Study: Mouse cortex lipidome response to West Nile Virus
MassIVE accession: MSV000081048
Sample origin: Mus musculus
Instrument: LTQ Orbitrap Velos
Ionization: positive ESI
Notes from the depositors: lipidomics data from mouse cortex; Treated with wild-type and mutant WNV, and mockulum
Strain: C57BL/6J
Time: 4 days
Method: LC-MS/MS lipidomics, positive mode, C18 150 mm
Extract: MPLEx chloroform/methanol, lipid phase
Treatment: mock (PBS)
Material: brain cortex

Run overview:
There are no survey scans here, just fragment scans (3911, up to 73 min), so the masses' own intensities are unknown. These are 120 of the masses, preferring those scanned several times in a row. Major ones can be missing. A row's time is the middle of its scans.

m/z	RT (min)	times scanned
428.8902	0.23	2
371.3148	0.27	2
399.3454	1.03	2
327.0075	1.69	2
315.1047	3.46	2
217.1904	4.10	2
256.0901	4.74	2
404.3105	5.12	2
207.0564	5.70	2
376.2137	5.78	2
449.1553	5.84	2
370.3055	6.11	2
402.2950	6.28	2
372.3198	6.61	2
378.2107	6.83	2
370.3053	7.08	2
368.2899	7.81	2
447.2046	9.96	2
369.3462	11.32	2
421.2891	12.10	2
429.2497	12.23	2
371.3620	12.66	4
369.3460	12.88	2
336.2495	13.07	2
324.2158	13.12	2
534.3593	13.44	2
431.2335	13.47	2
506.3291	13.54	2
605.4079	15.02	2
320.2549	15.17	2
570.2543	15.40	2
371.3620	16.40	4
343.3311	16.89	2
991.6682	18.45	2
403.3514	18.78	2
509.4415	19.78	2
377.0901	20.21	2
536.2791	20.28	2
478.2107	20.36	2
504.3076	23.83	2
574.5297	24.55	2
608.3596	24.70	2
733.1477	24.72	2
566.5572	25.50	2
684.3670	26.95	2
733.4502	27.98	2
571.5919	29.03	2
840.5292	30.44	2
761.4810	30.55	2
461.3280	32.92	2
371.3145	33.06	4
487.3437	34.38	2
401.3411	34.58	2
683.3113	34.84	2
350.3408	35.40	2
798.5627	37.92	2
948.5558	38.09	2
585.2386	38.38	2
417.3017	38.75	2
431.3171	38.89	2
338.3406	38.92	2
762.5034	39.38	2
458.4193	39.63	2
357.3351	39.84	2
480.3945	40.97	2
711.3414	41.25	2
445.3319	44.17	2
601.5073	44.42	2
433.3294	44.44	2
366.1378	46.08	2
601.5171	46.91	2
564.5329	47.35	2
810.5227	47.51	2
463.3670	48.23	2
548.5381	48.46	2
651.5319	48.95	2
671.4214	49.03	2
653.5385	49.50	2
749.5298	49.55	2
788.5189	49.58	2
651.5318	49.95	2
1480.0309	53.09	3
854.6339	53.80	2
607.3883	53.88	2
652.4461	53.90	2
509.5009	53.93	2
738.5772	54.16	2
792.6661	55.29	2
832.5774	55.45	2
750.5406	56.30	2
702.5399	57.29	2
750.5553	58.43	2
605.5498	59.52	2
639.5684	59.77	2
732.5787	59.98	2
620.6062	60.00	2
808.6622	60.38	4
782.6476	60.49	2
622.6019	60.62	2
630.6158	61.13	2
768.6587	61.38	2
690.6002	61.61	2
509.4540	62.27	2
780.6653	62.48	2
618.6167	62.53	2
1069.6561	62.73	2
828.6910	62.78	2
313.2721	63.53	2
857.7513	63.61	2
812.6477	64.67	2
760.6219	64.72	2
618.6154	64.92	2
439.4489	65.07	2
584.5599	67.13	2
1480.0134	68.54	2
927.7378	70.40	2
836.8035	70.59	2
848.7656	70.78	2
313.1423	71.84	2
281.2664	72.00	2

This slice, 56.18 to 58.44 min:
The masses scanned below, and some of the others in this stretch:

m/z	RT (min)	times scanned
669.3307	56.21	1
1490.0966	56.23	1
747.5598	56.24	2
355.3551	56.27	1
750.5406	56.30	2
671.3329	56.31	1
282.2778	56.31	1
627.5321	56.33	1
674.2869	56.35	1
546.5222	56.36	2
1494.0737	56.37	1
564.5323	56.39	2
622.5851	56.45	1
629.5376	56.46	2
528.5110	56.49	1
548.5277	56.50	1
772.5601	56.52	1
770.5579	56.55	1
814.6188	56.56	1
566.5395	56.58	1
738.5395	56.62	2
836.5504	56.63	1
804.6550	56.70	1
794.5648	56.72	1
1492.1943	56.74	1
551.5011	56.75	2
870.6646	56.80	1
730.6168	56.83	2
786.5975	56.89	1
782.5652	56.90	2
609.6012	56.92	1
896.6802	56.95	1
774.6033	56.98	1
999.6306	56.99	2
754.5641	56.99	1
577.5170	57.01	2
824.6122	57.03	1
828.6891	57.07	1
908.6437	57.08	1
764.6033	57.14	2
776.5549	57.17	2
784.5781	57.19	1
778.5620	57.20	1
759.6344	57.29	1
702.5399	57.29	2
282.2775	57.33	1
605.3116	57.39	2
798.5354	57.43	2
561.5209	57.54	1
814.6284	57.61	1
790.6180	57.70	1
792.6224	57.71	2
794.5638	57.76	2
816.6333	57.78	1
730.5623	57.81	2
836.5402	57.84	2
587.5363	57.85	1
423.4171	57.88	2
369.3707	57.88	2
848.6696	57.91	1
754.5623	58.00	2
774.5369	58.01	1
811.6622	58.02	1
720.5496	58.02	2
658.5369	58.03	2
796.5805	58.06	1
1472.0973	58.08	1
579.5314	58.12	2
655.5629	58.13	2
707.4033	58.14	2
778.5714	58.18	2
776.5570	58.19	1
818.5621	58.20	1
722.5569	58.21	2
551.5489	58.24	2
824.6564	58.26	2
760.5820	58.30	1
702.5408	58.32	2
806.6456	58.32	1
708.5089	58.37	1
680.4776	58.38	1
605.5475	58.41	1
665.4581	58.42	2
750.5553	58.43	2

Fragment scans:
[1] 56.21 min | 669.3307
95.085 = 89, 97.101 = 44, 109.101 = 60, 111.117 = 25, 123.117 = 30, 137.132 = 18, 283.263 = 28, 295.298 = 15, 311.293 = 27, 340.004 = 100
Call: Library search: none. No formula scored well. Fragments with one fitting formula: 137.132 C10H17+, 123.117 C9H15+, 111.117 C8H15+, 109.101 C8H13+, 97.101 C7H13+, 95.085 C7H11+.

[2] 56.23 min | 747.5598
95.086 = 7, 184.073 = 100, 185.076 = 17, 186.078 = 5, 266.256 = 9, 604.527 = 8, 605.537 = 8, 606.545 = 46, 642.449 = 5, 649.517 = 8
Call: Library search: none. No formula scored well. Precursor loses C2H8NO4P to 606.545. Fragments with one fitting formula: 95.086 C7H11+.

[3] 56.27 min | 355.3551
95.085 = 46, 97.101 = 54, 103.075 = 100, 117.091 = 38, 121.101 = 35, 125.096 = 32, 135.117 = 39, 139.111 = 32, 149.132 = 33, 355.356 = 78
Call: [M+H]+ of C23H46O2; a weak lead is Methyl behenate, CCCCCCCCCCCCCCCCCCCCCC(=O)OC or something close to it. Class: Fatty Acyls.
Annotated peaks: 95.085 C7H11+; 97.101 C7H13+; 103.075 C5H11O2+; 117.091 C6H13O2+; 121.101 C9H13+; 125.096 C8H13O+; 135.117 C10H15+; 139.111 C9H15O+; 149.132 C11H17+; 355.356 C23H47O2+ (precursor)
Possible structures for C23H46O2 [M+H]+ (probability): Methyl behenate, CCCCCCCCCCCCCCCCCCCCCC(=O)OC (41%); other (59%)

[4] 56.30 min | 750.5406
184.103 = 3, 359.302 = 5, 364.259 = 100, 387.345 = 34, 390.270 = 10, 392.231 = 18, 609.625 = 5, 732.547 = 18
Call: Tentative composition C43H77NO7P+.
Annotated peaks: 364.259 C18H39NO4P+; 387.345 C23H47O4+

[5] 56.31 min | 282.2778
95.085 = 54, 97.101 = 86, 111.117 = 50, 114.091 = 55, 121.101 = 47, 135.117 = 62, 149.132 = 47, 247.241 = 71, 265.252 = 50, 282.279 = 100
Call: Tentatively the lipid FA 18:1 amide (C18H35NO, [M+H]+).
Annotated peaks: 95.085 C7H11+; 97.101 C7H13+; 111.117 C8H15+; 114.091 C6H12NO+; 121.101 C9H13+; 135.117 C10H15+; 149.132 C11H17+; 247.241 C18H31+; 265.252 C18H33O+; 282.279 C18H36NO+ (precursor)

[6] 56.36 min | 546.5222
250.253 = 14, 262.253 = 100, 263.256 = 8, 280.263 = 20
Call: Tentatively the lipid Cer 36:2;O2 (C36H69NO3, [M+H-H2O]+).
Annotated peaks: 250.253 C17H32N+; 262.253 C18H32N+; 280.263 C18H34NO+

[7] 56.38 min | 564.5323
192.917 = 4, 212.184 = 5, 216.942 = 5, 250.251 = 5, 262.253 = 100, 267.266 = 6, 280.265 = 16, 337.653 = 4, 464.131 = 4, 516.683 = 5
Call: Tentatively the lipid Cer 36:2;O2 (C36H69NO3, [M+H]+). Another ion of the same compound would help confirm this.
Annotated peaks: 262.253 C18H32N+

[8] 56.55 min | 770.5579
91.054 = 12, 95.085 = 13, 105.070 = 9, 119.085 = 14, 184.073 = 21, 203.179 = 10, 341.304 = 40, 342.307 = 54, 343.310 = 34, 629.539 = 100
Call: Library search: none. No formula scored well. Precursor loses C2H8NO4P to 629.539. Fragments with one fitting formula: 119.085 C9H11+, 105.070 C8H9+, 95.085 C7H11+, 91.054 C7H7+.

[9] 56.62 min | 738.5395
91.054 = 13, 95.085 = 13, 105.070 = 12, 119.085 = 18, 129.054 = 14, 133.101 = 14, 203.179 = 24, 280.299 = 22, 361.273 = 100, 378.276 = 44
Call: Ion formula C42H77NO7P+; adduct and structure open. Class: Glycerophospholipids.
Annotated peaks: 91.054 C7H7+; 95.085 C7H11+; 105.070 C8H9+; 119.085 C9H11+; 129.054 C6H9O3+; 133.101 C10H13+; 203.179 C15H23+; 280.299 C19H38N+; 361.273 C23H37O3+; 378.276 C19H41NO4P+

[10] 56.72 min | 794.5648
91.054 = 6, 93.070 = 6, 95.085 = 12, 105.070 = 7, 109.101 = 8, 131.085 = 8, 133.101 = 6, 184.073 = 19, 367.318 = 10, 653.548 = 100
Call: Ion formula C45H81NO8P+; adduct and structure open.

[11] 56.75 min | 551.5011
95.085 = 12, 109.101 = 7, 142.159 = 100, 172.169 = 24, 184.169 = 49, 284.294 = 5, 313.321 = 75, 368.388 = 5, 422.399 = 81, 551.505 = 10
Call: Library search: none. No formula scored well. Fragments with one fitting formula: 142.159 C9H20N+, 109.101 C8H13+, 95.085 C7H11+.

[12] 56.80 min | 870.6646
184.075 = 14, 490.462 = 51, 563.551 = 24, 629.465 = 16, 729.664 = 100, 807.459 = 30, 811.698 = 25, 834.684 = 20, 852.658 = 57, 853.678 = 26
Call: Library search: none. No formula scored well. Precursor loses H2O to 852.658.

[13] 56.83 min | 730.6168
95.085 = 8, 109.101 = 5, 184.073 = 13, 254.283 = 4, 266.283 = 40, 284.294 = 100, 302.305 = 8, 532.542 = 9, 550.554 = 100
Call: Likely the lipid HexCer 36:0;O2 (C42H83NO8, [M+H]+).
Annotated peaks: 95.085 C7H11+; 109.101 C8H13+; 254.283 C17H36N+; 266.283 C18H36N+; 284.294 C18H38NO+; 302.305 C18H40NO2+; 532.542 C36H70NO+; 550.554 C36H72NO2+

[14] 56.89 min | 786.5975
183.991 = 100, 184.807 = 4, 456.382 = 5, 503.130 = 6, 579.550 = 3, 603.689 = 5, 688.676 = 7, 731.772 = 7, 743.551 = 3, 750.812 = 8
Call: Tentative composition C44H85NO8P+.

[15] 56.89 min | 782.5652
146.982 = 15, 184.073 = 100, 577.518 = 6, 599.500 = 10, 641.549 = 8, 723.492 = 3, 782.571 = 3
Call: Ion formula C42H82NNaO8P+; adduct and structure open.
Annotated peaks: 146.982 C2H5NaO4P+; 641.549 C40H74NaO4+; 782.571 C42H82NNaO8P+ (precursor)

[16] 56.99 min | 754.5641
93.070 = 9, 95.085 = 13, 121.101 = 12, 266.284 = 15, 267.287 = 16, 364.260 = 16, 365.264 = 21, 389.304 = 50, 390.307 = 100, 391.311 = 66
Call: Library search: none. No formula scored well. Fragments with one fitting formula: 121.101 C9H13+, 95.085 C7H11+, 93.070 C7H9+.

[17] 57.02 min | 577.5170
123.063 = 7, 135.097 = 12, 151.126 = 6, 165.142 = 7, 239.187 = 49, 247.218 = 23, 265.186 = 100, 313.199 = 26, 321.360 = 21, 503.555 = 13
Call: Ion formula C37H69O4+; adduct and structure open. This scan alone may not settle the call.

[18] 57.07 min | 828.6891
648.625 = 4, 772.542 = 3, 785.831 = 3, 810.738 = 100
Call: Tentative composition C48H94NO9+. Much of the strong signal is not assigned to this ion.

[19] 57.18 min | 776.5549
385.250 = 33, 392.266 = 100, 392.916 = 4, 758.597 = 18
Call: Ion formula C45H79NO7P+; adduct and structure open. This scan alone may not settle the call.

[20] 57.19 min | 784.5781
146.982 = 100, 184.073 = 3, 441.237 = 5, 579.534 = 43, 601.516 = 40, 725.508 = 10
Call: Tentative composition C42H84NNaO8P+. Class: Glycerophospholipids.
Annotated peaks: 146.982 C2H5NaO4P+; 441.237 C21H39NaO6P+; 725.508 C39H75NaO8P+

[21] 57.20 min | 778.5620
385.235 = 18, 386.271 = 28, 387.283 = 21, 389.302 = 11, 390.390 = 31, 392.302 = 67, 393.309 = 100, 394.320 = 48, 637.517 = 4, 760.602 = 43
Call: Ion formula C45H79NO7P+; adduct and structure open. The selected precursor is its M+2 isotope peak.

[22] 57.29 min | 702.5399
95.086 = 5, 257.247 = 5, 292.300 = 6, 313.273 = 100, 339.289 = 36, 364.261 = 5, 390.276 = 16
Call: Ion formula C39H77NO7P+; adduct and structure open. Class: Glycerophospholipids.
Annotated peaks: 95.086 C7H11+; 257.247 C16H33O2+; 292.300 C20H38N+; 313.273 C19H37O3+; 339.289 C21H39O3+; 364.261 C18H39NO4P+; 390.276 C20H41NO4P+

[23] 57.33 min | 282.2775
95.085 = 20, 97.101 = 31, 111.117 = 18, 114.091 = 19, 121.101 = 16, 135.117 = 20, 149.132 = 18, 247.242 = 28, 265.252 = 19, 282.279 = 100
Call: Tentatively the lipid FA 18:1 amide (C18H35NO, [M+H]+).
Annotated peaks: 95.085 C7H11+; 97.101 C7H13+; 111.117 C8H15+; 114.091 C6H12NO+; 121.101 C9H13+; 135.117 C10H15+; 149.132 C11H17+; 247.242 C18H31+; 265.252 C18H33O+; 282.279 C18H36NO+ (precursor)

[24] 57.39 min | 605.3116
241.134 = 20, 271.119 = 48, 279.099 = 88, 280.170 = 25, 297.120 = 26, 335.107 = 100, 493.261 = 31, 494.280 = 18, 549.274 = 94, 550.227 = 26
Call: Ion formula C33H51O6P2+; adduct and structure open. This scan alone may not settle the call.

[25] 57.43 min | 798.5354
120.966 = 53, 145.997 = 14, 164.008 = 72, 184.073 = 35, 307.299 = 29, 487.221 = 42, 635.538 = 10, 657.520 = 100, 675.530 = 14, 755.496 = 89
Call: Ion formula C45H78NNaO7P+; adduct and structure open. Class: Glycerophospholipids.
Annotated peaks: 145.997 C2H6NNaO3P+; 164.008 C2H8NNaO4P+; 307.299 C21H39O+; 487.221 C25H37NaO6P+; 657.520 C43H70NaO3+; 755.496 C43H73NaO7P+

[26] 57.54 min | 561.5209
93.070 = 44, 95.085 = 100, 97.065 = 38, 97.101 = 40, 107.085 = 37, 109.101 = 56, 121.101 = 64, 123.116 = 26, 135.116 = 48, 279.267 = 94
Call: Ion C37H69O3+, likely [M+H]+ of C37H68O3; structure open.
Annotated peaks: 93.070 C7H9+; 95.085 C7H11+; 97.065 C6H9O+; 97.101 C7H13+; 107.085 C8H11+; 109.101 C8H13+; 121.101 C9H13+; 123.116 C9H15+; 135.116 C10H15+; 279.267 C19H35O+

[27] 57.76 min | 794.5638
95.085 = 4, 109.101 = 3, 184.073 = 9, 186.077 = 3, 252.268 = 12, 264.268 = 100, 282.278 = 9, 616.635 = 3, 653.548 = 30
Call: Tentative composition C45H81NO8P+.
Annotated peaks: 184.073 C5H15NO4P+; 252.268 C17H34N+; 264.268 C18H34N+; 282.278 C18H36NO+; 653.548 C43H73O4+

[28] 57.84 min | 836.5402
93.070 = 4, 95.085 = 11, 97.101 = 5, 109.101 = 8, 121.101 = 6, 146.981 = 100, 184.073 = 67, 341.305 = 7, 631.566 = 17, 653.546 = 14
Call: Tentative composition C46H79NO10P+.
Annotated peaks: 93.070 C7H9+; 95.085 C7H11+; 97.101 C7H13+; 109.101 C8H13+; 121.101 C9H13+; 184.073 C5H15NO4P+; 341.305 C21H41O3+; 631.566 C41H75O4+; 653.546 C43H73O4+

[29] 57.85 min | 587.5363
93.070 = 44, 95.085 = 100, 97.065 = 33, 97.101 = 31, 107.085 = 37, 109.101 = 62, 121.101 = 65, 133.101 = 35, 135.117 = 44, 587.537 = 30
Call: Tentative composition C39H71O3+.
Annotated peaks: 93.070 C7H9+; 95.085 C7H11+; 97.065 C6H9O+; 97.101 C7H13+; 107.085 C8H11+; 109.101 C8H13+; 121.101 C9H13+; 133.101 C10H13+; 135.117 C10H15+; 587.537 C39H71O3+ (precursor)

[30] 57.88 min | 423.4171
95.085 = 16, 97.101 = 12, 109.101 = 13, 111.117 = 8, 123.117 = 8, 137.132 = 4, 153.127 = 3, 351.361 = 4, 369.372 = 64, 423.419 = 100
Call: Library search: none. Tentative formulas, best first: C28H55O2+ 0.82. If C28H55O2+: assigned product ions: 369.372 C24H49O2+, 351.361 C24H47O+, 153.127 C10H17O+, 137.132 C10H17+, 123.117 C9H15+, 111.117 C8H15+, 109.101 C8H13+, 97.101 C7H13+, 95.085 C7H11+.

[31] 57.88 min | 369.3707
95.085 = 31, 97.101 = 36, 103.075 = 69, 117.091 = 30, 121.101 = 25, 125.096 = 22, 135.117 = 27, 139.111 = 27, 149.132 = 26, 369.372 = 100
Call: Tentative composition C24H49O2+.
Annotated peaks: 95.085 C7H11+; 97.101 C7H13+; 103.075 C5H11O2+; 117.091 C6H13O2+; 121.101 C9H13+; 125.096 C8H13O+; 135.117 C10H15+; 139.111 C9H15O+; 149.132 C11H17+; 369.372 C24H49O2+ (precursor)

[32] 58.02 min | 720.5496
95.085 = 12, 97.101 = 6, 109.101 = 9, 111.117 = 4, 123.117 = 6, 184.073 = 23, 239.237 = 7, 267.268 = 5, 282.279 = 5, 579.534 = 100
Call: Ion formula C39H79NO8P+; adduct and structure open.
Annotated peaks: 95.085 C7H11+; 97.101 C7H13+; 109.101 C8H13+; 123.117 C9H15+; 184.073 C5H15NO4P+; 239.237 C16H31O+; 267.268 C18H35O+; 282.279 C18H36NO+; 579.534 C37H71O4+

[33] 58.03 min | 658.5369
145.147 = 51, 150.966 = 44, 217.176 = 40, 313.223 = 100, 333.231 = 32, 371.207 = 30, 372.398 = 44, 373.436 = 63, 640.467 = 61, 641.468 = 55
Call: Ion formula C41H72NO5+; adduct and structure open. This scan alone may not settle the call.

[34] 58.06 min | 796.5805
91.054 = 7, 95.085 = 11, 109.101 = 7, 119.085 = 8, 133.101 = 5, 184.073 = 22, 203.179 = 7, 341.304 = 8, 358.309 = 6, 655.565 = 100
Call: Ion formula C45H83NO8P+; adduct and structure open.
Annotated peaks: 91.054 C7H7+; 95.085 C7H11+; 109.101 C8H13+; 119.085 C9H11+; 133.101 C10H13+; 184.073 C5H15NO4P+; 203.179 C15H23+; 341.304 C21H41O3+; 358.309 C24H40NO+; 655.565 C43H75O4+

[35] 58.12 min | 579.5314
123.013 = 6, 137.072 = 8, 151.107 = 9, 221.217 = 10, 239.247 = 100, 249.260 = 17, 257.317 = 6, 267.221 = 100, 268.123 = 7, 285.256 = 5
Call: Ion formula C37H71O4+; adduct and structure open. This scan alone may not settle the call.

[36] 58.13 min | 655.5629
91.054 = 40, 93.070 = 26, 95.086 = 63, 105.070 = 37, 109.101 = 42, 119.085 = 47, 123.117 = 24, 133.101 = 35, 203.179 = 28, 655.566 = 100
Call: Ion C43H75O4+, likely [M+H-H2O]+ of C43H76O5; structure open.
Annotated peaks: 91.054 C7H7+; 93.070 C7H9+; 95.086 C7H11+; 105.070 C8H9+; 109.101 C8H13+; 119.085 C9H11+; 123.117 C9H15+; 133.101 C10H13+; 203.179 C15H23+; 655.566 C43H75O4+ (precursor)

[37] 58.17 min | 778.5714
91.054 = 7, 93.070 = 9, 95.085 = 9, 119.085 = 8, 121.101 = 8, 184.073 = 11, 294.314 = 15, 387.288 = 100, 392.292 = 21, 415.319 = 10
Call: Ion formula C45H81NO7P+; adduct and structure open.
Annotated peaks: 91.054 C7H7+; 93.070 C7H9+; 95.085 C7H11+; 119.085 C9H11+; 121.101 C9H13+; 184.073 C5H15NO4P+; 294.314 C20H40N+; 387.288 C25H39O3+; 392.292 C20H43NO4P+; 415.319 C27H43O3+

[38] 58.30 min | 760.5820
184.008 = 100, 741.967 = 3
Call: Tentative composition C42H83NO8P+.

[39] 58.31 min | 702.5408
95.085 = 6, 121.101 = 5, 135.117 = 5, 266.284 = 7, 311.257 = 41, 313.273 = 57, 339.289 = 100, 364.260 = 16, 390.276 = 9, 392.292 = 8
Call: Ion C39H77NO7P+, likely [M+H]+ of C39H76NO7P; structure open.
Annotated peaks: 95.085 C7H11+; 121.101 C9H13+; 135.117 C10H15+; 266.284 C18H36N+; 311.257 C19H35O3+; 313.273 C19H37O3+; 339.289 C21H39O3+; 364.260 C18H39NO4P+; 390.276 C20H41NO4P+; 392.292 C20H43NO4P+

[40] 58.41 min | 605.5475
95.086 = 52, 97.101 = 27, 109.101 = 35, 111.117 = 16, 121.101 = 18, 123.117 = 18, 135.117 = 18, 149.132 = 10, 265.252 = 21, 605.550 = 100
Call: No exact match. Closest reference: DG 34:1 ([M+H-H2O]+ 577.5190), shifted by +28.0313 (+C2H4). That gives C39H73O4+. Treat the relationship as a lead only.
Annotated peaks: 95.086 C7H11+; 97.101 C7H13+; 109.101 C8H13+; 111.117 C8H15+; 121.101 C9H13+; 123.117 C9H15+; 135.117 C10H15+; 149.132 C11H17+; 265.252 C18H33O+; 605.550 C39H73O4+ (precursor)

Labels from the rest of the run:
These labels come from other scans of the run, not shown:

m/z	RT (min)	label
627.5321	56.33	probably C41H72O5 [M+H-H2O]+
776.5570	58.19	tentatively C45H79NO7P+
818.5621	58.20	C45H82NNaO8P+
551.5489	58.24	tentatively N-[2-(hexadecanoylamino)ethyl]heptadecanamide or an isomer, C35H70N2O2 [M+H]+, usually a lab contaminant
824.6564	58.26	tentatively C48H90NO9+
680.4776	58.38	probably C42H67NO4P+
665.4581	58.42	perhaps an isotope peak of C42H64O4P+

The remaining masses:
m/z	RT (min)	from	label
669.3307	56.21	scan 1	unlabelled
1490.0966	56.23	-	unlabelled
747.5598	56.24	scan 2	unlabelled
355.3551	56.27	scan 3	tentatively Methyl behenate or an isomer, C23H46O2 [M+H]+
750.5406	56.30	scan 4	tentatively C43H77NO7P+
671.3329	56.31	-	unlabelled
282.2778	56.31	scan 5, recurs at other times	tentatively FA 18:1 amide, C18H35NO [M+H]+, usually a lab contaminant (perhaps background, or a peak's tail)
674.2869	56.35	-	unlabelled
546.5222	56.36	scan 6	tentatively Cer 36:2;O2, C36H69NO3 [M+H-H2O]+
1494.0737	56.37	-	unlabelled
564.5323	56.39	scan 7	tentatively Cer 36:2;O2, C36H69NO3 [M+H]+
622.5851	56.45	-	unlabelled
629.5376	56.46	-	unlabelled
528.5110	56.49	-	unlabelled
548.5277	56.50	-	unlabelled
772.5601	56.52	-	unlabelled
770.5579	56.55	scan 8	unlabelled
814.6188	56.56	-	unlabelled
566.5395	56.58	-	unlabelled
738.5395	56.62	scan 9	C42H77NO7P+
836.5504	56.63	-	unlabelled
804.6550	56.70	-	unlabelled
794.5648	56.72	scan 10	probably C45H81NO8P+
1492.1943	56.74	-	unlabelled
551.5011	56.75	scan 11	unlabelled
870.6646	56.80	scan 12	unlabelled
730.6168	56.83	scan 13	likely HexCer 36:0;O2, C42H83NO8 [M+H]+
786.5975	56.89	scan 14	tentatively C44H85NO8P+
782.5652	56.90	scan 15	C42H82NNaO8P+
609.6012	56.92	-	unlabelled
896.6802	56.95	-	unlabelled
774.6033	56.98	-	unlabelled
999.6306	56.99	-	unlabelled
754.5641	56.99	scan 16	unlabelled
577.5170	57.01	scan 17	probably C37H69O4+
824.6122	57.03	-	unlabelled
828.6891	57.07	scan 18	tentatively C48H94NO9+ (the spectrum may be mixed)
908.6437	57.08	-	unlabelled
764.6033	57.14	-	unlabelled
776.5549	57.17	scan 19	probably C45H79NO7P+
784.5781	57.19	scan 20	tentatively C42H84NNaO8P+
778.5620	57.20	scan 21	perhaps an isotope peak of C45H79NO7P+
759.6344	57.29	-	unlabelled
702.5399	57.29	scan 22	C39H77NO7P+
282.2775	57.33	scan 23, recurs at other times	tentatively FA 18:1 amide, C18H35NO [M+H]+, usually a lab contaminant (perhaps background, or a peak's tail)
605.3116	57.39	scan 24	probably C33H51O6P2+
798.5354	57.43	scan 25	C45H78NNaO7P+
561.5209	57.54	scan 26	probably C37H68O3 [M+H]+
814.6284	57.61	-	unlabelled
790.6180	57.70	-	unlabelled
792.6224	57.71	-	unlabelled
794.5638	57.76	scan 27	tentatively C45H81NO8P+
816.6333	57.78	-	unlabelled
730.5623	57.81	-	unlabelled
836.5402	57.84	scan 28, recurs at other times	tentatively C46H79NO10P+ (perhaps background, or a peak's tail)
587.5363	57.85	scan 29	tentatively C39H71O3+
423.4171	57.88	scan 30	unlabelled
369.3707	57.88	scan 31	tentatively C24H49O2+
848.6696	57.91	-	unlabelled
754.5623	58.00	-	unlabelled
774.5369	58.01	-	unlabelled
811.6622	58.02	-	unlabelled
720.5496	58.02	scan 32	C39H79NO8P+
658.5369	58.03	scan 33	probably C41H72NO5+
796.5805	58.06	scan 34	C45H83NO8P+
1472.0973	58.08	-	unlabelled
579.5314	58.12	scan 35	probably C37H71O4+
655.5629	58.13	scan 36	probably C43H76O5 [M+H-H2O]+
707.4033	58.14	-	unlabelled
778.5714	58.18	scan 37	C45H81NO7P+
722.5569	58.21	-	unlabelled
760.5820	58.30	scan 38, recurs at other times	tentatively C42H83NO8P+ (perhaps background, or a peak's tail)
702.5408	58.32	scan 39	probably C39H76NO7P [M+H]+
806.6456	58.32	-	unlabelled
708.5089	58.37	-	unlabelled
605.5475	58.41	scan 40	C39H73O4+
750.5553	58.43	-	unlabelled